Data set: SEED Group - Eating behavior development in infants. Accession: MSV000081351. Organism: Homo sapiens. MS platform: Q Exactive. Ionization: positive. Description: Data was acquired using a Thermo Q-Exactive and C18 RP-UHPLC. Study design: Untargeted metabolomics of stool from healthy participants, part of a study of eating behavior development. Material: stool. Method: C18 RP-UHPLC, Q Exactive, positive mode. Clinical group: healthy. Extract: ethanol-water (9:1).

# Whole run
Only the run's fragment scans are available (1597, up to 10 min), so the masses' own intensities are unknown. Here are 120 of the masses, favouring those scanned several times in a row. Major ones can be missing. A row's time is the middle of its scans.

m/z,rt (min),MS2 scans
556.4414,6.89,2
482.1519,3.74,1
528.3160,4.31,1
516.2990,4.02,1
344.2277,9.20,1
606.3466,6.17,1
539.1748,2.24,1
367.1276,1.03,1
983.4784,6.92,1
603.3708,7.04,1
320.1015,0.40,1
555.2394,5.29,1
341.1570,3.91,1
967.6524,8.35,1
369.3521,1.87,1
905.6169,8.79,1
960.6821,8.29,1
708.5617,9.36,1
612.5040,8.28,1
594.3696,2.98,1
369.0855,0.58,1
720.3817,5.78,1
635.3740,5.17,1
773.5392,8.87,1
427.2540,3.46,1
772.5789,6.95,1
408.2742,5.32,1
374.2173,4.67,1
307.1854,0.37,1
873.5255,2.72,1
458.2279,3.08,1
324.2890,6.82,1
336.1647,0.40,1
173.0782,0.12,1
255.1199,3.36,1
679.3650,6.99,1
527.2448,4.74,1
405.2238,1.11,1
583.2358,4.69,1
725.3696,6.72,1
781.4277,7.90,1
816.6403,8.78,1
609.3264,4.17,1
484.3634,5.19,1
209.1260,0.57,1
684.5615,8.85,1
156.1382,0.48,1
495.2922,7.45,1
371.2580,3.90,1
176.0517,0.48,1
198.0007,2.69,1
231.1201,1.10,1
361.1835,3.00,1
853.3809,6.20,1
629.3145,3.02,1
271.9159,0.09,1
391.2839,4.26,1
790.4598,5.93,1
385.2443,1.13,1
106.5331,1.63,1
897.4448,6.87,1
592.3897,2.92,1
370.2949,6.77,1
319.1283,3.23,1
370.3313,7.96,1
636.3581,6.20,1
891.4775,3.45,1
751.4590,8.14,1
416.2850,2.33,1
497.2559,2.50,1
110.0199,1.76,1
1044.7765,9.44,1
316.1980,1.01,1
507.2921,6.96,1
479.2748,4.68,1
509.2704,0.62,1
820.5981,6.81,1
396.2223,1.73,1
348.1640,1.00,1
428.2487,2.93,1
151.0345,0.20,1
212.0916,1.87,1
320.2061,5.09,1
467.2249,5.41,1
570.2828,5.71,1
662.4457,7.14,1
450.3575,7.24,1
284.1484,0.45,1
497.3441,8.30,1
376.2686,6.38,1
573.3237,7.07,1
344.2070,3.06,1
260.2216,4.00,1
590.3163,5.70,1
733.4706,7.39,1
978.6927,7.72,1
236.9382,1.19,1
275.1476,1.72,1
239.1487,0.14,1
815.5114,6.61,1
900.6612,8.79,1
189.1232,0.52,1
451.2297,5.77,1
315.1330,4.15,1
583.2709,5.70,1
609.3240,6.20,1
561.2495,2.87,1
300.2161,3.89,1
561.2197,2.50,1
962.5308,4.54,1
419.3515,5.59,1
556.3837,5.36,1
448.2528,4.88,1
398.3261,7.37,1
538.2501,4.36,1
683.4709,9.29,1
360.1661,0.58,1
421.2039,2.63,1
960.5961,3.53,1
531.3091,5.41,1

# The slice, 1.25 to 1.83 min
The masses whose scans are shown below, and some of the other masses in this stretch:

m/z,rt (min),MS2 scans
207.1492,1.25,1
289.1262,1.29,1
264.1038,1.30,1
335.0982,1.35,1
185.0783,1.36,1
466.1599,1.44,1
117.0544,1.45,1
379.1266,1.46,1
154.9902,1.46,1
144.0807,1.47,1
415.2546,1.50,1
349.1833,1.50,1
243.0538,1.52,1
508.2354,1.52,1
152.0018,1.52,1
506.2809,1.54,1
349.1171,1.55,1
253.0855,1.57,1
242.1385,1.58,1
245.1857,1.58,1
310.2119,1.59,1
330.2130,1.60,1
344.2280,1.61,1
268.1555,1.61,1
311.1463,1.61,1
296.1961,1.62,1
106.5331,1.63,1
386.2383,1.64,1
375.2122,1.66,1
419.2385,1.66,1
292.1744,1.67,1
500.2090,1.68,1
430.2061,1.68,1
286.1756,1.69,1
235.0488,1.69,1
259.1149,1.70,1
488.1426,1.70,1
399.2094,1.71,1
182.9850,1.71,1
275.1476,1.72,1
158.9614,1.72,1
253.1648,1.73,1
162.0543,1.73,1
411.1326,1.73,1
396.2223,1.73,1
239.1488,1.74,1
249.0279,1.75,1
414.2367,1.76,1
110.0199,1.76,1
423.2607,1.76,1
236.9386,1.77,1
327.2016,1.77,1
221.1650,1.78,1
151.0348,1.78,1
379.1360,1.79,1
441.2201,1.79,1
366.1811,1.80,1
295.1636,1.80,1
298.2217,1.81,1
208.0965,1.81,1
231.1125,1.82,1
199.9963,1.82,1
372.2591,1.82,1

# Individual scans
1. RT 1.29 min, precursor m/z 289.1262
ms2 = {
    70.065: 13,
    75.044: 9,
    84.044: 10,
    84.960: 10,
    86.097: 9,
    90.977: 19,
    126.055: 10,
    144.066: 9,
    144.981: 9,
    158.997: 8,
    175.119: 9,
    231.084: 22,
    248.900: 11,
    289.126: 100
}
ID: Small ions: 144.066 C6H10NO3+, 126.055 C6H8NO2+, 86.097 C5H12N+, 84.044 C4H6NO+, 75.044 C3H7O2+, 70.065 C4H8N+.

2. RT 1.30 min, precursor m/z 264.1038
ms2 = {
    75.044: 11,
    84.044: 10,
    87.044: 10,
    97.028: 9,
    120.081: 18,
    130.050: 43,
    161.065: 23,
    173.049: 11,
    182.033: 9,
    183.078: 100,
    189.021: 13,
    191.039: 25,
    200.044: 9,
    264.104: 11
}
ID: Small ions: 120.081 C8H10N+, 97.028 C5H5O2+, 87.044 C4H7O2+, 84.044 C4H6NO+, 75.044 C3H7O2+.

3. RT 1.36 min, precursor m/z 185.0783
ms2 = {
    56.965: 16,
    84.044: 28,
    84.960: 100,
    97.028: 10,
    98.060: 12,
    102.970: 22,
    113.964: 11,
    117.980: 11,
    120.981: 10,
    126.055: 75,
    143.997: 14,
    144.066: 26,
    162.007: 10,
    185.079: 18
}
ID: Best ion formula, uncertain: C7H14NaO4+. The call may need more than this one scan. Much of the strong signal is not assigned to this ion.

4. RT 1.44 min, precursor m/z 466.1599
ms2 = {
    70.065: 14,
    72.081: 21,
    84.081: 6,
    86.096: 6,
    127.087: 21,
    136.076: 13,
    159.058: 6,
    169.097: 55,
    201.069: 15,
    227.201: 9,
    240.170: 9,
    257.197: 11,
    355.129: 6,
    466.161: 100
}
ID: Small ions: 169.097 C8H13N2O2+, 136.076 C8H10NO+, 127.087 C6H11N2O+, 86.096 C5H12N+, 84.081 C5H10N+, 72.081 C4H10N+, 70.065 C4H8N+.

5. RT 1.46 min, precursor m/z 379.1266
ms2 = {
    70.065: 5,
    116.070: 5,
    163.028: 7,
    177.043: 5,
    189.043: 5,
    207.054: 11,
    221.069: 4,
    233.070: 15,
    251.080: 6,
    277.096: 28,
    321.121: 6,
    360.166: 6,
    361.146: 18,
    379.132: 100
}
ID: Reads as metal adduct ion. (p = 0.53)

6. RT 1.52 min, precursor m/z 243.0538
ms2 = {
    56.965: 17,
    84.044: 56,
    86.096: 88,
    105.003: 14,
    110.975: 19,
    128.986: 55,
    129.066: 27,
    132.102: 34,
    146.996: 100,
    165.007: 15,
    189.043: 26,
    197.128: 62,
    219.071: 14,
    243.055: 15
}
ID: Mass differences fit C6H6 to 165.007. Small ions: 129.066 C5H9N2O2+, 84.044 C4H6NO+.

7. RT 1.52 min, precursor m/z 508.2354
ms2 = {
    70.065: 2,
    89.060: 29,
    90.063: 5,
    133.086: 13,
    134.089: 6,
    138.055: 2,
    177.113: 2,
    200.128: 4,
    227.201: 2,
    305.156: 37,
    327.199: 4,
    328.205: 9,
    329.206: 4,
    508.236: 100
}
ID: Ion C20H39NNaO12+, likely [M+Na]+ of C20H39NO12; structure open. (p = 0.82).
Assigned peaks: 508.236 C20H39NNaO12+ precursor; 305.156 C12H26NaO7+; 227.201 C14H27O2+; 200.128 C10H18NO3+; 177.113 C8H17O4+; 138.055 C7H8NO2+; 89.060 C4H9O2+; 70.065 C4H8N+
Structure candidates for C20H39NO12 [M+Na]+, most likely first: CC(=O)NC1C(OCCOCCOCCOCCOCCOCCO)OC(CO)C(O)C1O (in silico) (0.21); not listed (0.79)

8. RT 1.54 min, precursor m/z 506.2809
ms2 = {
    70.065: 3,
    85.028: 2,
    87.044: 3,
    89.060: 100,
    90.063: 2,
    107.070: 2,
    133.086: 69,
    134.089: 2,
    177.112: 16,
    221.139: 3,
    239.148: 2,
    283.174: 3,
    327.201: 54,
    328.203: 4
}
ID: Ion C20H44NO13+, likely [M+NH4]+ of C20H40O13; structure open. (p = 0.96). Class: Organooxygen compounds.
Assigned peaks: 327.201 C14H31O8+ (C6H13NO5 lost); 177.112 C8H17O4+; 89.060 C4H9O2+
Structure candidates for C20H40O13 [M+NH4]+, most likely first: OCCOCCOCCOCCOCCOCCOCCOC1OC(CO)C(O)C(O)C1O (in silico) (0.20); not listed (0.80)

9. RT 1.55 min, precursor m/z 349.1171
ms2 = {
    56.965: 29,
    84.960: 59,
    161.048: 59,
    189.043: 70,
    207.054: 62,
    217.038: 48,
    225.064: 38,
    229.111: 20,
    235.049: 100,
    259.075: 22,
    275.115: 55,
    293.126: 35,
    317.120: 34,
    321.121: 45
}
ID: Likely calcium adduct ion: CaC13H25O8+. (p = 0.61)

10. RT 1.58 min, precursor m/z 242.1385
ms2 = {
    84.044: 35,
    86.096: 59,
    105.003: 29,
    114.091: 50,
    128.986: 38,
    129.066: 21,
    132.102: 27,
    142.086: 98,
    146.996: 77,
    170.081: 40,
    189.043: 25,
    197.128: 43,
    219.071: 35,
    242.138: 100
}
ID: Ion C12H20NO4+, likely [M+H]+ of C12H19NO4; structure open.

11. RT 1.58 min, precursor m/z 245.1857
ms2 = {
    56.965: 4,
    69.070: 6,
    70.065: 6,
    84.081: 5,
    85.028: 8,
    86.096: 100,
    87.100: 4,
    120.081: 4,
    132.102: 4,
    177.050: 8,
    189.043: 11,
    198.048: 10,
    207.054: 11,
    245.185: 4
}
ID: Ion C12H25N2O3+, likely [M+H]+ of C12H24N2O3; structure open. (p = 0.86). Class: Carboxylic acids and derivatives.
Assigned peaks: 245.185 C12H25N2O3+ precursor; 120.081 C8H10N+; 86.096 C5H12N+ (C7H13NO3 lost); 85.028 C4H5O2+ (C8H20N2O lost); 84.081 C5H10N+ (C7H15NO3 lost); 70.065 C4H8N+ (C8H17NO3 lost); 69.070 C5H9+ (C7H16N2O3 lost)

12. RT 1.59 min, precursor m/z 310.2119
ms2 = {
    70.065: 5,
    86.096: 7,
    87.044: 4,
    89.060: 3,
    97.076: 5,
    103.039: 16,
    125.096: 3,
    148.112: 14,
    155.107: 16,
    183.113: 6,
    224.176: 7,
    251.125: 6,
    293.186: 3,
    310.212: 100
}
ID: Best ion formula, uncertain: C16H28N3O3+. A better scan would help confirm this. (p = 0.68).
Assigned peaks: 310.212 C16H28N3O3+ precursor; 293.186 C16H25N2O3+ (NH3 lost); 224.176 C12H22N3O+ (C4H6O2 lost); 183.113 C9H15N2O2+ (C7H13NO lost); 155.107 C9H15O2+ (C7H13N3O lost); 148.112 C10H14N+ (C6H14N2O3 lost); 125.096 C8H13O+ (C8H15N3O2 lost); 103.039 C4H7O3+; 97.076 C5H9N2+; 87.044 C4H7O2+; 86.096 C5H12N+; 70.065 C4H8N+

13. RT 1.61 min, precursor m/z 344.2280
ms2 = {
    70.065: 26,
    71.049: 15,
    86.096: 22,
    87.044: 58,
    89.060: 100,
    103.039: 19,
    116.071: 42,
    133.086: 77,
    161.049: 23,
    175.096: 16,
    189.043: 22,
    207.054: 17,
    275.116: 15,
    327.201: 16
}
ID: The ion is C14H34NO8+. (p = 0.94).
Assigned peaks: 327.201 C14H31O8+ (NH3 lost); 175.096 C8H15O4+; 103.039 C4H7O3+; 89.060 C4H9O2+; 87.044 C4H7O2+; 71.049 C4H7O+

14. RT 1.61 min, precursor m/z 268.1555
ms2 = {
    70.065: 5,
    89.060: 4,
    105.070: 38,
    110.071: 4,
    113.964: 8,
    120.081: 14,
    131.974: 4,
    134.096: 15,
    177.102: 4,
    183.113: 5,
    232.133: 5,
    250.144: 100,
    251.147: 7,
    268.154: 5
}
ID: Ion C14H22NO4+, likely [M+H]+ of C14H21NO4; structure open. (p = 0.93).
Assigned peaks: 268.154 C14H22NO4+ precursor; 250.144 C14H20NO3+ (H2O lost); 232.133 C14H18NO2+ (2 H2O lost); 134.096 C9H12N+ (C5H10O4 lost); 120.081 C8H10N+ (C6H12O4 lost); 105.070 C8H9+ (C6H13NO4 lost); 70.065 C4H8N+ (C10H14O4 lost)
Structure candidates for C14H21NO4 [M+H]+, most likely first: CC1OC(O)C(NCCc2ccccc2)C(O)C1O (in silico) (0.11); 2-methyl-6-(2-phenylethylamino)oxane-3,4,5-triol, CC1OC(NCCc2ccccc2)C(O)C(O)C1O (0.05); not listed (0.84)

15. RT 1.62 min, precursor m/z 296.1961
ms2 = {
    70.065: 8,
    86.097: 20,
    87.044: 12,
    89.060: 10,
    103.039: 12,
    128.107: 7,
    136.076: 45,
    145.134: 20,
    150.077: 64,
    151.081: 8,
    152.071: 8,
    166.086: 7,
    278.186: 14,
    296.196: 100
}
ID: Best ion formula, uncertain: C15H26N3O3+. This ion alone may not settle the call. (p = 0.55).
Assigned peaks: 296.196 C15H26N3O3+ precursor; 278.186 C15H24N3O2+ (H2O lost); 166.086 C9H12NO2+ (C6H14N2O lost); 152.071 C8H10NO2+ (C7H16N2O lost); 145.134 C7H17N2O+ (C8H9NO2 lost); 136.076 C8H10NO+ (C7H16N2O2 lost); 128.107 C7H14NO+ (C8H12N2O2 lost); 103.039 C4H7O3+ (C11H19N3 lost); 87.044 C4H7O2+; 86.097 C5H12N+; 70.065 C4H8N+

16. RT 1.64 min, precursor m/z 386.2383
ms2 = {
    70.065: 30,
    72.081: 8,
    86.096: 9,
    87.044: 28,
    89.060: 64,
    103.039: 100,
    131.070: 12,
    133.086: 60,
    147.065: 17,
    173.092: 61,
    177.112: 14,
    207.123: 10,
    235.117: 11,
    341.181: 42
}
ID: The ion is C16H36NO9+. (p = 0.98).
Assigned peaks: 341.181 C14H29O9+ (C2H7N lost); 207.123 C9H19O5+ (C7H17NO4 lost); 177.112 C8H17O4+; 147.065 C6H11O4+; 131.070 C6H11O3+; 103.039 C4H7O3+; 89.060 C4H9O2+; 87.044 C4H7O2+

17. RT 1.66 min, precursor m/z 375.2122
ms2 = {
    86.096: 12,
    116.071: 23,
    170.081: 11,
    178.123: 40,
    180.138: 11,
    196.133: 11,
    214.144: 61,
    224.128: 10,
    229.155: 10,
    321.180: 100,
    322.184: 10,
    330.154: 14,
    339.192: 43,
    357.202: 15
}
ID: Ion C17H31N2O7+, likely [M+H]+ of C17H30N2O7; structure open. (p = 0.96). Class: Carboxylic acids and derivatives.
Assigned peaks: 357.202 C17H29N2O6+ (H2O lost); 339.192 C17H27N2O5+ (2 H2O lost); 330.154 C15H24NO7+ (C2H7N lost); 321.180 C17H25N2O4+ (3 H2O lost); 229.155 C11H21N2O3+ (C6H10O4 lost); 224.128 C12H18NO3+ (C5H13NO4 lost); 214.144 C11H20NO3+ (C6H11NO4 lost); 196.133 C11H18NO2+ (C6H13NO5 lost); 180.138 C11H18NO+ (C6H13NO6 lost); 178.123 C11H16NO+ (C6H15NO6 lost); 170.081 C8H12NO3+; 116.071 C5H10NO2+; 86.096 C5H12N+

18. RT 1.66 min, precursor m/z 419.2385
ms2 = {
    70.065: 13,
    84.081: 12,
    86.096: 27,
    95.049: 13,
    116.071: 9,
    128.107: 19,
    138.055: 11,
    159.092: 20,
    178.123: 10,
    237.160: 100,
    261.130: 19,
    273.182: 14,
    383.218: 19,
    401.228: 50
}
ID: Ion C19H35N2O8+, likely [M+H]+ of C19H34N2O8; structure open. (p = 0.74).
Assigned peaks: 401.228 C19H33N2O7+ (H2O lost); 383.218 C19H31N2O6+ (2 H2O lost); 273.182 C13H25N2O4+ (C6H10O4 lost); 237.160 C13H21N2O2+ (C6H14O6 lost); 178.123 C11H16NO+; 159.092 C10H11N2+; 138.055 C7H8NO2+; 128.107 C7H14NO+; 116.071 C5H10NO2+; 95.049 C6H7O+; 86.096 C5H12N+; 84.081 C5H10N+; 70.065 C4H8N+

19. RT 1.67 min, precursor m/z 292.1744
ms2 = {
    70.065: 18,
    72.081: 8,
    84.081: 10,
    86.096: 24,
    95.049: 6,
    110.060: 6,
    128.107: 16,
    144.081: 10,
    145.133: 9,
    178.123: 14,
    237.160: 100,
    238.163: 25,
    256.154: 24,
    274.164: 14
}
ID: Best ion formula, uncertain: C13H26NO6+. A better scan would help confirm this.

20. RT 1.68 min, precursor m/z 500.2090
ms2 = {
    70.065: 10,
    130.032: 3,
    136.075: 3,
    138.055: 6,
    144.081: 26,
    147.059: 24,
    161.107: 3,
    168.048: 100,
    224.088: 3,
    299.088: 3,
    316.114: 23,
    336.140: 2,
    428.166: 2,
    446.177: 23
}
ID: Mass differences fit 3 H2O to 446.177. Small ions: 144.081 C10H10N+, 138.055 C7H8NO2+, 70.065 C4H8N+.

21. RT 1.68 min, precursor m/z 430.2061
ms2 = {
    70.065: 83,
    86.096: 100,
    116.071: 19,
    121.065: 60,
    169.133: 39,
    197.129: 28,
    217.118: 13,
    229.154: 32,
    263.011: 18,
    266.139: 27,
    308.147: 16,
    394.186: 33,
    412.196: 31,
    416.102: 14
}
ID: Mass differences fit H2O to 412.196, 2 H2O to 394.186. Small ions: 169.133 C9H17N2O+, 121.065 C8H9O+, 116.071 C5H10NO2+, 86.096 C5H12N+, 70.065 C4H8N+. Formula candidates: C19H29N5NaO5+ 0.14.

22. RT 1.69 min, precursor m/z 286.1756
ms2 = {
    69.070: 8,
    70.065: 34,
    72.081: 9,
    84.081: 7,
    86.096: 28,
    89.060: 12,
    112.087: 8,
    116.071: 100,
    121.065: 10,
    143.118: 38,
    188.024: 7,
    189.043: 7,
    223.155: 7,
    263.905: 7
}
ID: Ion C13H24N3O4+, likely [M+H]+ of C13H23N3O4; structure open. (p = 0.95). Class: Carboxylic acids and derivatives.
Assigned peaks: 143.118 C7H15N2O+ (C6H9NO3 lost); 121.065 C8H9O+ (C5H15N3O3 lost); 116.071 C5H10NO2+ (C8H14N2O2 lost); 112.087 C5H10N3+ (C8H14O4 lost); 89.060 C4H9O2+ (C9H15N3O2 lost); 86.096 C5H12N+; 84.081 C5H10N+; 72.081 C4H10N+; 70.065 C4H8N+; 69.070 C5H9+
Structure candidates for C13H23N3O4 [M+H]+, most likely first: Gly-Ile-Pro, CCC(C)C(NC(=O)CN)C(=O)N1CCCC1C(=O)O (0.42); not listed (0.58)

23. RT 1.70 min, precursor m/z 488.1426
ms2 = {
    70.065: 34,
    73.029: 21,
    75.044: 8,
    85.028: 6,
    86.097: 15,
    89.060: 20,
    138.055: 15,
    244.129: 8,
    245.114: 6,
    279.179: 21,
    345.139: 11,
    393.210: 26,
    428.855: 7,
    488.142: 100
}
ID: Small ions: 138.055 C7H8NO2+, 89.060 C4H9O2+, 86.097 C5H12N+, 85.028 C4H5O2+, 75.044 C3H7O2+, 73.029 C3H5O2+, 70.065 C4H8N+. Formula candidates: C20H31N3O5PS2+ 0.08.

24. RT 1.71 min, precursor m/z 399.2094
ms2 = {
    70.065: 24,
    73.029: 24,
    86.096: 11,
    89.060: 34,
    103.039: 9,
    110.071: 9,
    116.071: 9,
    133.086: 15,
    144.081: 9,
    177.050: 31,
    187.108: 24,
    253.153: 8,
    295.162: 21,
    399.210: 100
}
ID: Mass differences fit C6H10O4 to 253.153. Small ions: 144.081 C10H10N+, 116.071 C5H10NO2+, 110.071 C5H8N3+, 103.039 C4H7O3+, 89.060 C4H9O2+, 86.096 C5H12N+, 73.029 C3H5O2+, 70.065 C4H8N+.

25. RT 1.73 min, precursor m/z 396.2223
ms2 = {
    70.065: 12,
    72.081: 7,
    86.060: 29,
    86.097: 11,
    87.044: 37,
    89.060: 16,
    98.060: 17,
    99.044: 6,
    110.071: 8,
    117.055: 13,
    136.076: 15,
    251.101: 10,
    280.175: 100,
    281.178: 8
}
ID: Formula candidates: C17H34NO9+ 0.68. Assuming C17H34NO9+: fragments: 280.175 C12H26NO6+, 117.055 C5H9O3+, 99.044 C5H7O2+, 89.060 C4H9O2+, 87.044 C4H7O2+.

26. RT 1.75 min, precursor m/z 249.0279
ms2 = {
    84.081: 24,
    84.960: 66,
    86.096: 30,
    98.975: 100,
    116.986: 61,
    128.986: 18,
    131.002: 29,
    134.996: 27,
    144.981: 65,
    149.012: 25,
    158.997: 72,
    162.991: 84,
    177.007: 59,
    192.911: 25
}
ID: Likely calcium adduct ion: CaC7H13O7+. (p = 0.58)

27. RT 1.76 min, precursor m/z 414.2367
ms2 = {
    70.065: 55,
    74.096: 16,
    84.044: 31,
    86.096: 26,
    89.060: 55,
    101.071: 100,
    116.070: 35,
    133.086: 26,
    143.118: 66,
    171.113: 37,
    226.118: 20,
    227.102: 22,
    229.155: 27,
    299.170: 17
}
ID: Small ions: 171.113 C8H15N2O2+, 143.118 C7H15N2O+, 116.070 C5H10NO2+, 101.071 C4H9N2O+, 89.060 C4H9O2+, 86.096 C5H12N+, 84.044 C4H6NO+, 74.096 C4H12N+, 70.065 C4H8N+.

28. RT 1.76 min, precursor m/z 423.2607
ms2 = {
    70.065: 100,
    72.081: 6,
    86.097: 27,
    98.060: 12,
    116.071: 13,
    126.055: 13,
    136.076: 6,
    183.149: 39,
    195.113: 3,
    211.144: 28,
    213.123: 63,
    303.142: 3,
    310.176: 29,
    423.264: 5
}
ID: Ion C21H35N4O5+, likely [M+H]+ of C21H34N4O5; structure open. (p = 0.99). Class: Polypeptides.
Assigned peaks: 423.264 C21H35N4O5+ precursor; 310.176 C15H24N3O4+ (C6H11NO lost); 213.123 C10H17N2O3+; 211.144 C11H19N2O2+; 183.149 C10H19N2O+; 136.076 C8H10NO+; 126.055 C6H8NO2+; 116.071 C5H10NO2+; 98.060 C5H8NO+; 86.097 C5H12N+; 72.081 C4H10N+; 70.065 C4H8N+
Structure candidates for C21H34N4O5 [M+H]+, most likely first: CC(C)CC(N)C(=O)N1CCCC1C(=O)N1CCCC1C(=O)N1CCCC1C(=O)O (in silico) (0.12); CCC(C)C(N)C(=O)N1CCCC1C(=O)N1CCCC1C(=O)N1CCCC1C(=O)O (in silico) (0.09); not listed (0.79)

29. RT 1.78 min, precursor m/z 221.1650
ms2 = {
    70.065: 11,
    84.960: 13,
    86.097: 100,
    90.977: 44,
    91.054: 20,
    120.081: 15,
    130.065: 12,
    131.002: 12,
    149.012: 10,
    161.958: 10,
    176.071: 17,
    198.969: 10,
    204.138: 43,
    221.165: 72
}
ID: Ion C13H21N2O+, likely [M+H]+ of C13H20N2O; structure open. (p = 0.96). Class: Benzene and substituted derivatives.
Assigned peaks: 221.165 C13H21N2O+ precursor; 204.138 C13H18NO+ (NH3 lost); 120.081 C8H10N+ (C5H11NO lost); 91.054 C7H7+ (C6H14N2O lost); 86.097 C5H12N+ (C8H9NO lost); 70.065 C4H8N+ (C9H13NO lost)
Structure candidates for C13H20N2O [M+H]+, most likely first: N-(5-aminopentyl)-2-phenylacetamide, NCCCCCNC(=O)Cc1ccccc1 (in silico) (0.22); not listed (0.78)

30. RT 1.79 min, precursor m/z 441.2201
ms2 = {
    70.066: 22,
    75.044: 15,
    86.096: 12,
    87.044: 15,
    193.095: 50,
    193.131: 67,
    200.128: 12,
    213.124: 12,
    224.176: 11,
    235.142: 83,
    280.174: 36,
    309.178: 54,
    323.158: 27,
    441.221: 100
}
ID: Mass differences fit C5H8O4 to 309.178. Small ions: 87.044 C4H7O2+, 86.096 C5H12N+, 75.044 C3H7O2+, 70.066 C4H8N+.

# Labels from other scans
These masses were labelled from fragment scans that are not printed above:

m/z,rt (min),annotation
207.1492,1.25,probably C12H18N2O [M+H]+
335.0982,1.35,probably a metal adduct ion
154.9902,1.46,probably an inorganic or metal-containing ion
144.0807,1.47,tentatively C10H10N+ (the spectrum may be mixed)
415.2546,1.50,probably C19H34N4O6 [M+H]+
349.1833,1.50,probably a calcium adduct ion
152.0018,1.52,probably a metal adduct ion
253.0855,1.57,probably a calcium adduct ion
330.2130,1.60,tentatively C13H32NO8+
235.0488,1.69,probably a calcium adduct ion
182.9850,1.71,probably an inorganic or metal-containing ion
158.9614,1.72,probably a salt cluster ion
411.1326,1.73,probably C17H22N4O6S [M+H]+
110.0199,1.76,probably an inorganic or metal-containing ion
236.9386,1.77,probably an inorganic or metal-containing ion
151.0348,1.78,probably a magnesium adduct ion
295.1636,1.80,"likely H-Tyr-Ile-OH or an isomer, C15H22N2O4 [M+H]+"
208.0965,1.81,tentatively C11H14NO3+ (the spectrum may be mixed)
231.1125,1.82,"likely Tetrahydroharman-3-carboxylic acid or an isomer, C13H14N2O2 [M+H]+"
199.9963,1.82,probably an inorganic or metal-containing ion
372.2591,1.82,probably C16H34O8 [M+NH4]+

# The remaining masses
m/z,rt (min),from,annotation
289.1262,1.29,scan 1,not assigned
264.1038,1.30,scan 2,not assigned
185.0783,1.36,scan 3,tentatively C7H14NaO4+ (the spectrum may be mixed)
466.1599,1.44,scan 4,not assigned
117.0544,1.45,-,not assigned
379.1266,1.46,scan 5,probably a metal adduct ion
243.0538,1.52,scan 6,not assigned
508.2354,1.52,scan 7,probably C20H39NO12 [M+Na]+
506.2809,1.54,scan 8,probably C20H40O13 [M+NH4]+
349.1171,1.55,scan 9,probably a calcium adduct ion
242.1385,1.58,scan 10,probably C12H19NO4 [M+H]+
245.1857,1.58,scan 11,probably C12H24N2O3 [M+H]+
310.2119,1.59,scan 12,tentatively C16H28N3O3+
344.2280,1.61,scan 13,C14H34NO8+
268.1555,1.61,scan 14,probably C14H21NO4 [M+H]+
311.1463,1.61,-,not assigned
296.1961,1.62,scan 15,tentatively C15H26N3O3+
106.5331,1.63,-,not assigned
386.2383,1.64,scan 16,C16H36NO9+
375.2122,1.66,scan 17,probably C17H30N2O7 [M+H]+
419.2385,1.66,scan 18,probably C19H34N2O8 [M+H]+
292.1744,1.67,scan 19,tentatively C13H26NO6+
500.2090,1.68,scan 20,not assigned
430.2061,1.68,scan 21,not assigned
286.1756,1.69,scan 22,probably C13H23N3O4 [M+H]+
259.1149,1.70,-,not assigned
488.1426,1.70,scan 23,not assigned
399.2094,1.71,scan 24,not assigned
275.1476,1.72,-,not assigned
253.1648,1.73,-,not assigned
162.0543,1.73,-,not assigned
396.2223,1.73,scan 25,not assigned
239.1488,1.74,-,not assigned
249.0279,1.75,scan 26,probably a calcium adduct ion
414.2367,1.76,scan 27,not assigned
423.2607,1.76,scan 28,probably C21H34N4O5 [M+H]+
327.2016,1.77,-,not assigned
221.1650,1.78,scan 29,probably C13H20N2O [M+H]+
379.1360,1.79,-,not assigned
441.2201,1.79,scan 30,not assigned
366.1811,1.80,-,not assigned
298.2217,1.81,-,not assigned